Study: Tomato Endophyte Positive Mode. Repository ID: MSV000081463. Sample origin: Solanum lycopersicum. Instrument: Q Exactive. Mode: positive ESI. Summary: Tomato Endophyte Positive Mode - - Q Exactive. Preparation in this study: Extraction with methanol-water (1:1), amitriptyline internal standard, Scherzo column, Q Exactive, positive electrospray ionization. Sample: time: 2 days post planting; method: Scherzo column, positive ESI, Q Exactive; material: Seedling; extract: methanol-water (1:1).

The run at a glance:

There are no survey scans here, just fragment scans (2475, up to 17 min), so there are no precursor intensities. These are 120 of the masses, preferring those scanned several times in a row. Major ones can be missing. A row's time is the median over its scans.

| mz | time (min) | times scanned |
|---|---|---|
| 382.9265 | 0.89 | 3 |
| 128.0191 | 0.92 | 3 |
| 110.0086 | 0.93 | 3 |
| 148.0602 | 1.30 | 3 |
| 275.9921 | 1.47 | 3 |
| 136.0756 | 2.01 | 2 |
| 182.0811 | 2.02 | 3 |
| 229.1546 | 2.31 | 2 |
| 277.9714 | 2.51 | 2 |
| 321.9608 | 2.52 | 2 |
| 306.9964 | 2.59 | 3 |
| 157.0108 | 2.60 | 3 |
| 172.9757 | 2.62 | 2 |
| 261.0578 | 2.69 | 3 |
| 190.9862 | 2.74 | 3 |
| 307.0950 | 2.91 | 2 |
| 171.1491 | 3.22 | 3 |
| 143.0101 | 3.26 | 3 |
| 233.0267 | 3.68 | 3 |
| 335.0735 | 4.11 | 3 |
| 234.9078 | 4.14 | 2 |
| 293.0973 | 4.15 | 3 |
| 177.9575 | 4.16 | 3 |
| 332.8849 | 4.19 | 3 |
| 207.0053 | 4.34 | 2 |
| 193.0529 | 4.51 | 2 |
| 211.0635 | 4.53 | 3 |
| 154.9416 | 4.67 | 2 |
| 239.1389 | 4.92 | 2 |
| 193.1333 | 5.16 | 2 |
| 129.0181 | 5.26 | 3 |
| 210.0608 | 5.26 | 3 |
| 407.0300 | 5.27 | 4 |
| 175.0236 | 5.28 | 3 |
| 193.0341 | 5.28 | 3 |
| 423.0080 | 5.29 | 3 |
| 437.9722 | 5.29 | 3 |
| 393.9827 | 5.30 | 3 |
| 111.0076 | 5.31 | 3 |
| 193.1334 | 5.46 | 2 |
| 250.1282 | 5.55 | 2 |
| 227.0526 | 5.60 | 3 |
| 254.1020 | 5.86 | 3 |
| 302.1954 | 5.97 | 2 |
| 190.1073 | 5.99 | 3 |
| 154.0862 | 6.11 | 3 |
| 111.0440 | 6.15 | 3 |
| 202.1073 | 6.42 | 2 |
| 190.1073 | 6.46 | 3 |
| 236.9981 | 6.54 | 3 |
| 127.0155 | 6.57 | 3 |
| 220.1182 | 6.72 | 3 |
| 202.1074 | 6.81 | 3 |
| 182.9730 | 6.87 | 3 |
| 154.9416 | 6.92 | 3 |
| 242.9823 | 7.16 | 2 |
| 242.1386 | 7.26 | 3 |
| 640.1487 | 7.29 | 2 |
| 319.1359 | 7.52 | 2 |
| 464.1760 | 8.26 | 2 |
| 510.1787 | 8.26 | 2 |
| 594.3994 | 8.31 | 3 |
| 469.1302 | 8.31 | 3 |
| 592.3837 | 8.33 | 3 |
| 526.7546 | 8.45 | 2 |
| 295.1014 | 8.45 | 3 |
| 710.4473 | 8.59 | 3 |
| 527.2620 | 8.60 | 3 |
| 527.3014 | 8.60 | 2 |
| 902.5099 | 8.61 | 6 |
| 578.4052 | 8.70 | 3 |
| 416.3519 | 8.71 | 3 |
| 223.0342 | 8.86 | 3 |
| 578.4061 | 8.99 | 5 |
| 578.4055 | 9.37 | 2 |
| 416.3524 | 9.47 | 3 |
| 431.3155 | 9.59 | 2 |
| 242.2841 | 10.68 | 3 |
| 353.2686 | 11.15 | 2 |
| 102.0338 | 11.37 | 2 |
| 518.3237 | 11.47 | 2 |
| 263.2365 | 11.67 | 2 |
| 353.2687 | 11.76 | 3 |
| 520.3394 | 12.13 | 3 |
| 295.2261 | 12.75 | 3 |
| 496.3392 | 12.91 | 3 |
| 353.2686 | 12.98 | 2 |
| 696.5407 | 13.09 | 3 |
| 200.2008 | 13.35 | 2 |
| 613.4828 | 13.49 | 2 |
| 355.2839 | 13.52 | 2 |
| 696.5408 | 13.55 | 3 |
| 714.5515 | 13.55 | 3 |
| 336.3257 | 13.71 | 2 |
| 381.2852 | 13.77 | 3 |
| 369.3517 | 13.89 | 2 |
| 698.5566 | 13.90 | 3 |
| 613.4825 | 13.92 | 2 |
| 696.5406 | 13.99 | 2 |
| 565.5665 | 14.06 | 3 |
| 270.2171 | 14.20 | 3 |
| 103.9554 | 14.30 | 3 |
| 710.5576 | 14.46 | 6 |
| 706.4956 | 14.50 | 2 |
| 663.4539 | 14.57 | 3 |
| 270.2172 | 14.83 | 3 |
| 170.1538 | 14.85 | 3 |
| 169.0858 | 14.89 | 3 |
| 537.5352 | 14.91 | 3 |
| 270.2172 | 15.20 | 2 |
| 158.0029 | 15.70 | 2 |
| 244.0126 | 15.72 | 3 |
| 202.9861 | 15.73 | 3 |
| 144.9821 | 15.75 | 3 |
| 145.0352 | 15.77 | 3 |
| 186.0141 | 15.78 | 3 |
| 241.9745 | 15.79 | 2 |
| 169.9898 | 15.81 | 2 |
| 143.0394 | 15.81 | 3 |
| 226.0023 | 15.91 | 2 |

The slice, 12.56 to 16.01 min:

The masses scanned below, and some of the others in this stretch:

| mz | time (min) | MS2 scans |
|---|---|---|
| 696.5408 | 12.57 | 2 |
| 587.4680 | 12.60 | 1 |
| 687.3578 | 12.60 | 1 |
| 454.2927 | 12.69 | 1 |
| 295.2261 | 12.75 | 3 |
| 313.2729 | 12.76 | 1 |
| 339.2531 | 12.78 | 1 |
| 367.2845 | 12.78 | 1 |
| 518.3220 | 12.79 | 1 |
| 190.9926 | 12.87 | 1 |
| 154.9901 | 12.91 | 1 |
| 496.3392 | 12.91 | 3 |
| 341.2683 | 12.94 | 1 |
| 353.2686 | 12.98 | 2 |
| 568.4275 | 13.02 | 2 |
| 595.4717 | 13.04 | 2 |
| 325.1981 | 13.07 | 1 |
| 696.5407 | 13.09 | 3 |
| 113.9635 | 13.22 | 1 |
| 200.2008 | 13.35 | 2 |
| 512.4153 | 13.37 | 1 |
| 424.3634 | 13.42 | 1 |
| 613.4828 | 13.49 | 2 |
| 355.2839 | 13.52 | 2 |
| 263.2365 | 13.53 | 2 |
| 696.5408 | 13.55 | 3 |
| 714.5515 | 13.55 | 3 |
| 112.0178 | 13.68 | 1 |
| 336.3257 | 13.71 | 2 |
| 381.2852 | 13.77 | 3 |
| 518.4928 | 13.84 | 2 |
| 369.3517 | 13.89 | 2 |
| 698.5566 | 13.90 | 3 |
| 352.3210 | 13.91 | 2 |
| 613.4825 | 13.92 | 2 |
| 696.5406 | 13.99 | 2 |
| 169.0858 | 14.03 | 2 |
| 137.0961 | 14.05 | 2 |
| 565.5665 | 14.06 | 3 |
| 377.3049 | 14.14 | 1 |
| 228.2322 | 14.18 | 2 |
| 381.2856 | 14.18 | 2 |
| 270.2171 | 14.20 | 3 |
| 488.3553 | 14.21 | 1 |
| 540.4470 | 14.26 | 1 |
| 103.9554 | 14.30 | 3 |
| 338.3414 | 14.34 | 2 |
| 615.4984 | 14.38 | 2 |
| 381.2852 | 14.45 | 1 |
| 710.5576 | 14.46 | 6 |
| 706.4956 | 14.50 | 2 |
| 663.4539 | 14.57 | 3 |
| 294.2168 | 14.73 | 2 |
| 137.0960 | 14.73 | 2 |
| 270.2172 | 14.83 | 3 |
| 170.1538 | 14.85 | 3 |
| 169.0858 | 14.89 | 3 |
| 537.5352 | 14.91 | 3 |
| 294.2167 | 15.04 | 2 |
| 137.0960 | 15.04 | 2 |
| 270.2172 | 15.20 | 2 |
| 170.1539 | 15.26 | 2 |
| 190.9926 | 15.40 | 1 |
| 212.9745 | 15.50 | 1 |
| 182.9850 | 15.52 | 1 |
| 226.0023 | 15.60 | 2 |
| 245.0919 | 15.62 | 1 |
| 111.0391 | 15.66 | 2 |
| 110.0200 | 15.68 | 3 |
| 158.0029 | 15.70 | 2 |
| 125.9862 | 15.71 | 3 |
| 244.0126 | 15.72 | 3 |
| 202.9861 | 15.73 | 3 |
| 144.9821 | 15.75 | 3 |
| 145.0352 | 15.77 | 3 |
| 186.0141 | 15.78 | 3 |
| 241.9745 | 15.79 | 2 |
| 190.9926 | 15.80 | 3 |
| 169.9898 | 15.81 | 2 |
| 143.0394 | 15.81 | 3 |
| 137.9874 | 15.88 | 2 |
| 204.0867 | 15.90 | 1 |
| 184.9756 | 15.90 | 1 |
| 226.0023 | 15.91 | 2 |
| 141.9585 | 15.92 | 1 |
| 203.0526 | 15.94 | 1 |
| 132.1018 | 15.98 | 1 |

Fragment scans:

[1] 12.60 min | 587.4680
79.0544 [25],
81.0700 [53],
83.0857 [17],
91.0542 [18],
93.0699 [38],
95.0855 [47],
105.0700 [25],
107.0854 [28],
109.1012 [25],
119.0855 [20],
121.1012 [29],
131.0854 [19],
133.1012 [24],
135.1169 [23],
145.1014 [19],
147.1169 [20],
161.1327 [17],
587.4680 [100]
C37H63O5+; most likely C37H62O5 as [M+H]+. No structure assigned.

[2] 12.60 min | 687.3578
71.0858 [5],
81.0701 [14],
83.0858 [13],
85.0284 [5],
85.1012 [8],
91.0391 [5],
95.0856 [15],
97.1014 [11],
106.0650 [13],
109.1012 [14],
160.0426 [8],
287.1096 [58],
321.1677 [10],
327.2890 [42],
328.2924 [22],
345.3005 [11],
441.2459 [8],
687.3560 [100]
Best ion formula, uncertain: C32H56NaO14+.

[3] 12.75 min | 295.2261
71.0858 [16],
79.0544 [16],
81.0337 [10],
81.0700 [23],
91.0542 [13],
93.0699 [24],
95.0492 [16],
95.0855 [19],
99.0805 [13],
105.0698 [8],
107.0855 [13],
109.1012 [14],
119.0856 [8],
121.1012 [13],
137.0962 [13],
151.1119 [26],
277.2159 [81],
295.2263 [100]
Losses from the precursor: H2O to 277.2159. A weak lead: FA 18:3;O, C18H30O3, [M+H]+.

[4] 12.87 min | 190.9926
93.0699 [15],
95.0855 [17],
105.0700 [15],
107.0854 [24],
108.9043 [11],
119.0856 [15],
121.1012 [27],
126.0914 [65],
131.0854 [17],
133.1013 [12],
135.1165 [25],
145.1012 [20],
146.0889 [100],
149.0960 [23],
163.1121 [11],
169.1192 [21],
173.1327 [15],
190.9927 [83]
No annotation.

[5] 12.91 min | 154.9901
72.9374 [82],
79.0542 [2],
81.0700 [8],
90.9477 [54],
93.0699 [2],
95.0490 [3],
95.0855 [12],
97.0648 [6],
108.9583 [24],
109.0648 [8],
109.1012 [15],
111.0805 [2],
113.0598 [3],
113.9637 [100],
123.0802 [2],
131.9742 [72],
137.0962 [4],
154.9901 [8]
Reads as inorganic or metal-containing ion.

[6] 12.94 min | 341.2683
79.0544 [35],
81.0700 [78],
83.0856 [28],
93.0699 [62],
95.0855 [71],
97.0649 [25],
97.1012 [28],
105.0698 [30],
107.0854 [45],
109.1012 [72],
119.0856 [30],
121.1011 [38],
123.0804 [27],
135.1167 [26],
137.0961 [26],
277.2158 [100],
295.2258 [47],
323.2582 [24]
Losses from the precursor: H2O to 323.2582, C2H6O to 295.2258. A weak lead: FA 18:2;O2 ethyl ester, C20H36O4, [M+H]+.

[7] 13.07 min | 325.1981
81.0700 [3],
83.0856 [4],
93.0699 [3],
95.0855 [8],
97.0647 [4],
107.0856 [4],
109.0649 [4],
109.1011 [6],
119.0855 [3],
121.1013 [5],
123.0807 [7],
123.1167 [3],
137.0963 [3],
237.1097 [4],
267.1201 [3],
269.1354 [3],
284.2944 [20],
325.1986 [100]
Losses from the precursor: C4H8 to 269.1354. C16H30NaO5+; most likely C16H30O5 as [M+Na]+. No structure assigned. This ion alone may not settle the call.

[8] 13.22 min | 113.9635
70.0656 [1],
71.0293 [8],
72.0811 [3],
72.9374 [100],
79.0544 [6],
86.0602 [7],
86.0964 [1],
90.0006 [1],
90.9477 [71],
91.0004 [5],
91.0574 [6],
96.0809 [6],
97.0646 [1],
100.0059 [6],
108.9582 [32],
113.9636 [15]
Probably not a sample metabolite as such: iron adduct ion, FeC2H4NO+.

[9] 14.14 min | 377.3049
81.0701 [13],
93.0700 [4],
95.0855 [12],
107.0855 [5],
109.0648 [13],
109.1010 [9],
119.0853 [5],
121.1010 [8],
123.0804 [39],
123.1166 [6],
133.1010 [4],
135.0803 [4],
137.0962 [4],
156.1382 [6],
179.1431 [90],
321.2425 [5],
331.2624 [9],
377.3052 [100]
C24H41O3+; most likely C24H40O3 as [M+H]+. No structure assigned.
Structure candidates for C24H40O3 [M+H]+, most likely first:
- CCCCCc1oc(C=CCCCCCCCCC(=O)OCC)c(C)c1C (in silico), p=0.16
- none of these, p=0.84

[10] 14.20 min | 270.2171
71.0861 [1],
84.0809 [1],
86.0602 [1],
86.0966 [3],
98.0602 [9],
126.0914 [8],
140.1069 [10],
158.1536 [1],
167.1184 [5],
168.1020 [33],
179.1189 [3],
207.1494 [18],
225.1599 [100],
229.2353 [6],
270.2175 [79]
C14H28N3O2+; most likely C14H27N3O2 as [M+H]+. No structure assigned.

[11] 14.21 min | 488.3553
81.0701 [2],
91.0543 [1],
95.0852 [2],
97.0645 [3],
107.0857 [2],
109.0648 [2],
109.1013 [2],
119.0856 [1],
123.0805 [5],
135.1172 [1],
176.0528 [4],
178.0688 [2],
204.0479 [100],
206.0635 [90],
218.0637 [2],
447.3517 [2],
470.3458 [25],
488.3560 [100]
The ion is best explained as C30H50NO2S+.

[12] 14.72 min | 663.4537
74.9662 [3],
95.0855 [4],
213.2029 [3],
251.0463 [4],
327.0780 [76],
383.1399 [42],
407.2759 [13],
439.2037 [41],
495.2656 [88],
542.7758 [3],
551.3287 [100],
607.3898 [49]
Losses from the precursor: C4H8 to 607.3898. Ranked ion formulas (unconfirmed): C42H64O4P+, score 0.59. The first would be C42H63O4P as [M+H]+.

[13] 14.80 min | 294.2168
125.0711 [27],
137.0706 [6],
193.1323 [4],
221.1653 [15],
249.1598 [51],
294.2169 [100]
Losses from the precursor: C2H7N to 249.1598. Small ions: 125.0711 C6H9N2O+. Ranked ion formulas (unconfirmed): C16H28N3O2+, score 0.65.

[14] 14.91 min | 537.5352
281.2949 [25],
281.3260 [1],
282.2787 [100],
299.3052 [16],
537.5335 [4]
[M+H]+ of C34H68N2O2; probably N-[2-(hexadecanoylamino)ethyl]hexadecanamide, CCCCCCCCCCCCCCCC(=O)NCCNC(=O)CCCCCCCCCCCCCCC or a near isomer.

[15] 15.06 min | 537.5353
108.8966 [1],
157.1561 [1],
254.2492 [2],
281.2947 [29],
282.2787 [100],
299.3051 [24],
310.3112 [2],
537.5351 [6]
[M+H]+ of C34H68N2O2; probably N-[2-(hexadecanoylamino)ethyl]hexadecanamide, CCCCCCCCCCCCCCCC(=O)NCCNC(=O)CCCCCCCCCCCCCCC or a near isomer.

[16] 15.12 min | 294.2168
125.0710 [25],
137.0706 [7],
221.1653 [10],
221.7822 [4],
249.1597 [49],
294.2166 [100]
Losses from the precursor: C2H7N to 249.1597. Small ions: 125.0710 C6H9N2O+. Ranked ion formulas (unconfirmed): C16H28N3O2+, score 0.57.

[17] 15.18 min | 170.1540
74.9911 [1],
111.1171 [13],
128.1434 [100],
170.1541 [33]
Losses from the precursor: C2H2O to 128.1434. C10H20NO+; most likely C10H19NO as [M+H]+. No structure assigned.
Structure candidates for C10H19NO [M+H]+, most likely first:
- 1-(azonan-1-yl)ethanone, CC(=O)N1CCCCCCCC1, p=0.06
- 1-(4-ethyl-4-methylpiperidin-1-yl)ethanone, CCC1(C)CCN(C(C)=O)CC1, p=0.04
- none of these, p=0.90

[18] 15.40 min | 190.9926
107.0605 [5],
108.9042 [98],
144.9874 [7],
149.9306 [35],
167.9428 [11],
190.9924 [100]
Reads as inorganic or metal-containing ion.

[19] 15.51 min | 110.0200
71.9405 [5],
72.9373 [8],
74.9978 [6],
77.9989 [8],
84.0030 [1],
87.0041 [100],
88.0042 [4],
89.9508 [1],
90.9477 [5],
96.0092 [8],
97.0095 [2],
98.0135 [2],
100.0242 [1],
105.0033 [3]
Reads as inorganic or metal-containing ion.

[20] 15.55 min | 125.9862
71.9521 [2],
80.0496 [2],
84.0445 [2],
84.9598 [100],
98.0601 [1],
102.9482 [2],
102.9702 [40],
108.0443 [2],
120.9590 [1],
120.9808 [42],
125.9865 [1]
Probably not a sample metabolite as such: calcium adduct ion, CaC3H4NO2+.

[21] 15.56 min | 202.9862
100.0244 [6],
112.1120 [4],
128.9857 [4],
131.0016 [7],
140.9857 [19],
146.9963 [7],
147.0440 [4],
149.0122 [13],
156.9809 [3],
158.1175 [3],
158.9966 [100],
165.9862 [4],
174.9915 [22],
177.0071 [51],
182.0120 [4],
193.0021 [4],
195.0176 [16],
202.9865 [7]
Reads as metal adduct ion.

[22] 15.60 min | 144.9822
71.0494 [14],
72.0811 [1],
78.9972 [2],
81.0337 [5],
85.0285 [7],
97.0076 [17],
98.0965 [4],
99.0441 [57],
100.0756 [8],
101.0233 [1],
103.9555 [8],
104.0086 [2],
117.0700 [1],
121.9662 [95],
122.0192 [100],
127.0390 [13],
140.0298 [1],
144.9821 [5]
Reads as inorganic or metal-containing ion. This scan alone may not settle the call.

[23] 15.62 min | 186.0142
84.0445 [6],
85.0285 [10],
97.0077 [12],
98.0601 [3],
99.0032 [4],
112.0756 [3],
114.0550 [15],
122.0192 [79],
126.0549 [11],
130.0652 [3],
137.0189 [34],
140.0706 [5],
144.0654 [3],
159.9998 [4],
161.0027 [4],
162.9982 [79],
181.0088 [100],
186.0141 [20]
No confident match or formula.

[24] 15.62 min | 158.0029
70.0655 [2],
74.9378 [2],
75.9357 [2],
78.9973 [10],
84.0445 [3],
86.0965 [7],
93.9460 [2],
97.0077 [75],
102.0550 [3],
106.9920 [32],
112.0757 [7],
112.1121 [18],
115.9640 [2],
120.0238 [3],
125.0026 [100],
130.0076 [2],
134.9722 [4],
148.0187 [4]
No confident match or formula.

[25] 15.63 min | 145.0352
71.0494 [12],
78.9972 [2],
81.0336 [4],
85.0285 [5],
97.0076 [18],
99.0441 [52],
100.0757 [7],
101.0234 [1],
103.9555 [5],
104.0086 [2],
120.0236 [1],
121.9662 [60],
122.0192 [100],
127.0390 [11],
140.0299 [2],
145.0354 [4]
Small ions: 99.0441 C5H7O2+, 85.0285 C4H5O2+.

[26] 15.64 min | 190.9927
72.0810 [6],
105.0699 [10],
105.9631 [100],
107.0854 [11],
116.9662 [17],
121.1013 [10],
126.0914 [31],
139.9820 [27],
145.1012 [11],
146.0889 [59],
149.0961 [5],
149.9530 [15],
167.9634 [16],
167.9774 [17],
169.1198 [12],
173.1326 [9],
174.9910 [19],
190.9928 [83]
Reads as inorganic or metal-containing ion. This scan alone may not settle the call.

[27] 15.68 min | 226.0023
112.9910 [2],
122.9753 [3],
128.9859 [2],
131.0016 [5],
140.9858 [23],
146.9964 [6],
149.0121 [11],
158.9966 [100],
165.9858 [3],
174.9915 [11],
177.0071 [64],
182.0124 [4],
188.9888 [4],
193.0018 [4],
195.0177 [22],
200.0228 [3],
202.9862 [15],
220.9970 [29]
Reads as metal adduct ion.

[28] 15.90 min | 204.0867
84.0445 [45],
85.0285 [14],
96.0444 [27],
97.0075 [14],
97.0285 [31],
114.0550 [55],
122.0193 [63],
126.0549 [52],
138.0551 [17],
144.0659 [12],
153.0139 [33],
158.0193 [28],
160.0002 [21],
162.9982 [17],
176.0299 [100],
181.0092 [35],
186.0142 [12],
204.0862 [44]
Losses from the precursor: C2H4O2 to 144.0659. Ion formula C8H14NO5+; adduct and structure open.

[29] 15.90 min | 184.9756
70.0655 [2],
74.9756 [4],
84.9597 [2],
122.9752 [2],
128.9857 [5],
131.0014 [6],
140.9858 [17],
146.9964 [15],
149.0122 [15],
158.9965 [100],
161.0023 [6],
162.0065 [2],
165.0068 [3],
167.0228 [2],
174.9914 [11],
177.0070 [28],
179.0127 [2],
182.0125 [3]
Reads as metal adduct ion.

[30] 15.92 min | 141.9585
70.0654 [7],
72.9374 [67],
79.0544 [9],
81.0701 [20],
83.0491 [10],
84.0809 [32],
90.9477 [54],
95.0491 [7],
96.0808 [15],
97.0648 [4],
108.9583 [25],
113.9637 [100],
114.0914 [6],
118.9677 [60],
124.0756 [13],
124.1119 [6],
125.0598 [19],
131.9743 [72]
Reads as inorganic or metal-containing ion.

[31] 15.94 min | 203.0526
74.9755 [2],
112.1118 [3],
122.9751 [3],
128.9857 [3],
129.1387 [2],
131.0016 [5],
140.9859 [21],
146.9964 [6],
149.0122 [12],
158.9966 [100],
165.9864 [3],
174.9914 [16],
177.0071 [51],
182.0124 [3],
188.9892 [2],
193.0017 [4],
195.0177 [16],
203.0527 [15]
Best ion formula, uncertain: C6H12NaO6+. This spectrum alone may not be enough to confirm it. Some main peaks are unassigned, so the spectrum may be mixed.

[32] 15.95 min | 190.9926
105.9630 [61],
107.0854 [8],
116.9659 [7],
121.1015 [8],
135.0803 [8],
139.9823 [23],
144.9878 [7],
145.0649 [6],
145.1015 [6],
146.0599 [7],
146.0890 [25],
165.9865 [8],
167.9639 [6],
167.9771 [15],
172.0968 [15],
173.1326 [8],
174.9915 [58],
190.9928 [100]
Losses from the precursor: CH2O2 to 144.9878.

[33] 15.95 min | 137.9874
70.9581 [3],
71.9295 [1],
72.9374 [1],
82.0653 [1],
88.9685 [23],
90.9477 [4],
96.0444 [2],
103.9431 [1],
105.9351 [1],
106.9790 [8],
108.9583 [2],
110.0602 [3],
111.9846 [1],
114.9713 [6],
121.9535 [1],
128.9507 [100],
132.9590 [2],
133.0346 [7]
Reads as inorganic or metal-containing ion.

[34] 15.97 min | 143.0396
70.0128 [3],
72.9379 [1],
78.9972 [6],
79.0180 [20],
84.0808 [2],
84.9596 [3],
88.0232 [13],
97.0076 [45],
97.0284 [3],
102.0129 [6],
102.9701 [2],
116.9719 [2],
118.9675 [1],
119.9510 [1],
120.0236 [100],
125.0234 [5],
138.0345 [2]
No confident match or formula.

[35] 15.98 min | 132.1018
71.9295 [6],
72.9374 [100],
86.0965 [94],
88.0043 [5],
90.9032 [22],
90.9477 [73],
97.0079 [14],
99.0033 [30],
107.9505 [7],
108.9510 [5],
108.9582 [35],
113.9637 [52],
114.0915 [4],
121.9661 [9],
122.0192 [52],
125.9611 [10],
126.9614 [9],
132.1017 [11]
Losses from the precursor: CH2O2 to 86.0965. Ion formula C6H14NO2+; adduct and structure open. Some main peaks are unassigned, so the spectrum may be mixed.

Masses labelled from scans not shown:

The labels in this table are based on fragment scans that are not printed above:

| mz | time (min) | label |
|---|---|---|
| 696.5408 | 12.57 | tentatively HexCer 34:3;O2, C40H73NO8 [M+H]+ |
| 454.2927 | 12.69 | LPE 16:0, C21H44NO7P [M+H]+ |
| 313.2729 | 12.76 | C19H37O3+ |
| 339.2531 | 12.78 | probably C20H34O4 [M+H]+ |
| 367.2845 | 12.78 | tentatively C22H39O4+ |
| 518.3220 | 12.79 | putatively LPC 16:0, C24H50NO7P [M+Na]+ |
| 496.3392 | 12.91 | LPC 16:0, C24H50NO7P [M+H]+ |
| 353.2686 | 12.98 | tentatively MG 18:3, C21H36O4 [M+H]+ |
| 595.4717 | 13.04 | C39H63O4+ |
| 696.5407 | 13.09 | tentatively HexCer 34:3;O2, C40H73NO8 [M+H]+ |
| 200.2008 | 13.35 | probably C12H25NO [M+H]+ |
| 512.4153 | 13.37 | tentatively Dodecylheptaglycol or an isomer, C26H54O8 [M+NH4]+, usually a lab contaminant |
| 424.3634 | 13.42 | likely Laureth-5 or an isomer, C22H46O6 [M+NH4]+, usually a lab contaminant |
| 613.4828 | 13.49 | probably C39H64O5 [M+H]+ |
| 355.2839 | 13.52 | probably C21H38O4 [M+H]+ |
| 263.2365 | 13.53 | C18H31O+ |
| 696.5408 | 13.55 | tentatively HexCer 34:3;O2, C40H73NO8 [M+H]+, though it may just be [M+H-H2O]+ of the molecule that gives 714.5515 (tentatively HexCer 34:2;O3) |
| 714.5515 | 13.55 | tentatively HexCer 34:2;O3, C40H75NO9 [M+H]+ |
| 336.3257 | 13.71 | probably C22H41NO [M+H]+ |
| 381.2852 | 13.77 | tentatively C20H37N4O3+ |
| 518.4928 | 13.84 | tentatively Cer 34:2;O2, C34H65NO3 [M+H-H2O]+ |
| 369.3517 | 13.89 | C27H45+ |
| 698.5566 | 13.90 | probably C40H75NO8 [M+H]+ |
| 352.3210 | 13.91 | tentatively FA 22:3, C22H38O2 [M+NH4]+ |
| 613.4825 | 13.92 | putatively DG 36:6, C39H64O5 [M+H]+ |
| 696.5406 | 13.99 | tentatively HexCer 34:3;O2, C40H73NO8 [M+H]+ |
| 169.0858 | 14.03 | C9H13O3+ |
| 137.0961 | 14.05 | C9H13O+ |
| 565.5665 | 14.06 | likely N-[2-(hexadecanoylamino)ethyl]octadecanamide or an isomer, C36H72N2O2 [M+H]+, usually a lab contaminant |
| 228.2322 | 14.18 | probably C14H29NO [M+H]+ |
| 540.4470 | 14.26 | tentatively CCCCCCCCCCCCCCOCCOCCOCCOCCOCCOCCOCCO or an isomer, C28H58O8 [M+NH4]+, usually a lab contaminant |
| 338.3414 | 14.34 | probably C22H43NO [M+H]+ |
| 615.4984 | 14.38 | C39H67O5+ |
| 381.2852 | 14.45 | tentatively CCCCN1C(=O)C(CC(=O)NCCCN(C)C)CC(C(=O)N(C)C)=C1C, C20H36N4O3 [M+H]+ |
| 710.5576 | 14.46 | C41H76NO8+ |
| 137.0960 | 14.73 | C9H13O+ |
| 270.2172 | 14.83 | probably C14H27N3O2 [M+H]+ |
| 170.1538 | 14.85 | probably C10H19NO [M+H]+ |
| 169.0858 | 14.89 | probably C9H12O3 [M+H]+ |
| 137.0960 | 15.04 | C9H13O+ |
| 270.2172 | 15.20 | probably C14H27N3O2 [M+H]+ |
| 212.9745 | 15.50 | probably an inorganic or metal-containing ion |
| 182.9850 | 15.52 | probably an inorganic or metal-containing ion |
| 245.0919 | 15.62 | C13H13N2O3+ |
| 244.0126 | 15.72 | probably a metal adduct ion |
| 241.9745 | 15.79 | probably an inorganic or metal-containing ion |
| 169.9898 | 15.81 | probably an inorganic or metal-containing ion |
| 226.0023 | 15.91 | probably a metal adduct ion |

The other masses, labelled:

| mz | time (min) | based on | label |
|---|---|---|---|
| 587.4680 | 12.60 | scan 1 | probably C37H62O5 [M+H]+ |
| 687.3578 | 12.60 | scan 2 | tentatively C32H56NaO14+ |
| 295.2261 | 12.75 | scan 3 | tentatively FA 18:3;O, C18H30O3 [M+H]+ |
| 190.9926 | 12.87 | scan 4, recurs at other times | unassigned (perhaps background, or a peak's tail) |
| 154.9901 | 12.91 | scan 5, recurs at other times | probably an inorganic or metal-containing ion (perhaps background, or a peak's tail) |
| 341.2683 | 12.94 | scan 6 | tentatively FA 18:2;O2 ethyl ester, C20H36O4 [M+H]+ |
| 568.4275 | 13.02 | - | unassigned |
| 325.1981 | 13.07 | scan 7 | probably C16H30O5 [M+Na]+ |
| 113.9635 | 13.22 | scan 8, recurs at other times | probably an iron adduct ion (perhaps background, or a peak's tail) |
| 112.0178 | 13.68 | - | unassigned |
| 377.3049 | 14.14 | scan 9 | probably C24H40O3 [M+H]+ |
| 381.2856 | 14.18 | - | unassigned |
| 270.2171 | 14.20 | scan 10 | probably C14H27N3O2 [M+H]+ |
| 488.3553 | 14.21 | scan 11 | C30H50NO2S+ |
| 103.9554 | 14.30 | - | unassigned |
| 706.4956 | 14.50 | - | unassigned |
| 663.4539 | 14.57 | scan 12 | unassigned |
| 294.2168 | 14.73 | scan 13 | unassigned |
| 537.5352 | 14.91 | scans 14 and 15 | likely N-[2-(hexadecanoylamino)ethyl]hexadecanamide or an isomer, C34H68N2O2 [M+H]+, usually a lab contaminant |
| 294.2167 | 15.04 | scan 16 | unassigned |
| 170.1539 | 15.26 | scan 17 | probably C10H19NO [M+H]+ |
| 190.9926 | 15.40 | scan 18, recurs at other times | probably an inorganic or metal-containing ion (perhaps background, or a peak's tail) |
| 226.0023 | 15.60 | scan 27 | probably a metal adduct ion |
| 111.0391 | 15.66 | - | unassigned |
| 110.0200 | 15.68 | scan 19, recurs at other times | probably an inorganic or metal-containing ion (perhaps background, or a peak's tail) |
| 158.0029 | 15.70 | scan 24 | unassigned |
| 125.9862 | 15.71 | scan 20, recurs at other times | probably a calcium adduct ion (perhaps background, or a peak's tail) |
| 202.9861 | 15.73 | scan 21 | probably a metal adduct ion |
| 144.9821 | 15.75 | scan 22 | probably an inorganic or metal-containing ion |
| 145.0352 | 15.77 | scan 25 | unassigned |
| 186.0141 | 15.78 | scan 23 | unassigned |
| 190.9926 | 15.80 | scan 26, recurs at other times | probably an inorganic or metal-containing ion (perhaps background, or a peak's tail) |
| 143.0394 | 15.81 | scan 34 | unassigned |
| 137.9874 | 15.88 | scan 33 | probably an inorganic or metal-containing ion |
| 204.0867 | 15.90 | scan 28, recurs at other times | probably C8H14NO5+ (perhaps background, or a peak's tail) |
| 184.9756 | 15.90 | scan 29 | probably a metal adduct ion |
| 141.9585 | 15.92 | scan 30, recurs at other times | probably an inorganic or metal-containing ion (perhaps background, or a peak's tail) |
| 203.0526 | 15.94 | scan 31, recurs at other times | tentatively C6H12NaO6+ (the spectrum may be mixed) (perhaps background, or a peak's tail) |
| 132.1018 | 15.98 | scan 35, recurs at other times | probably C6H14NO2+ (the spectrum may be mixed) (perhaps background, or a peak's tail) |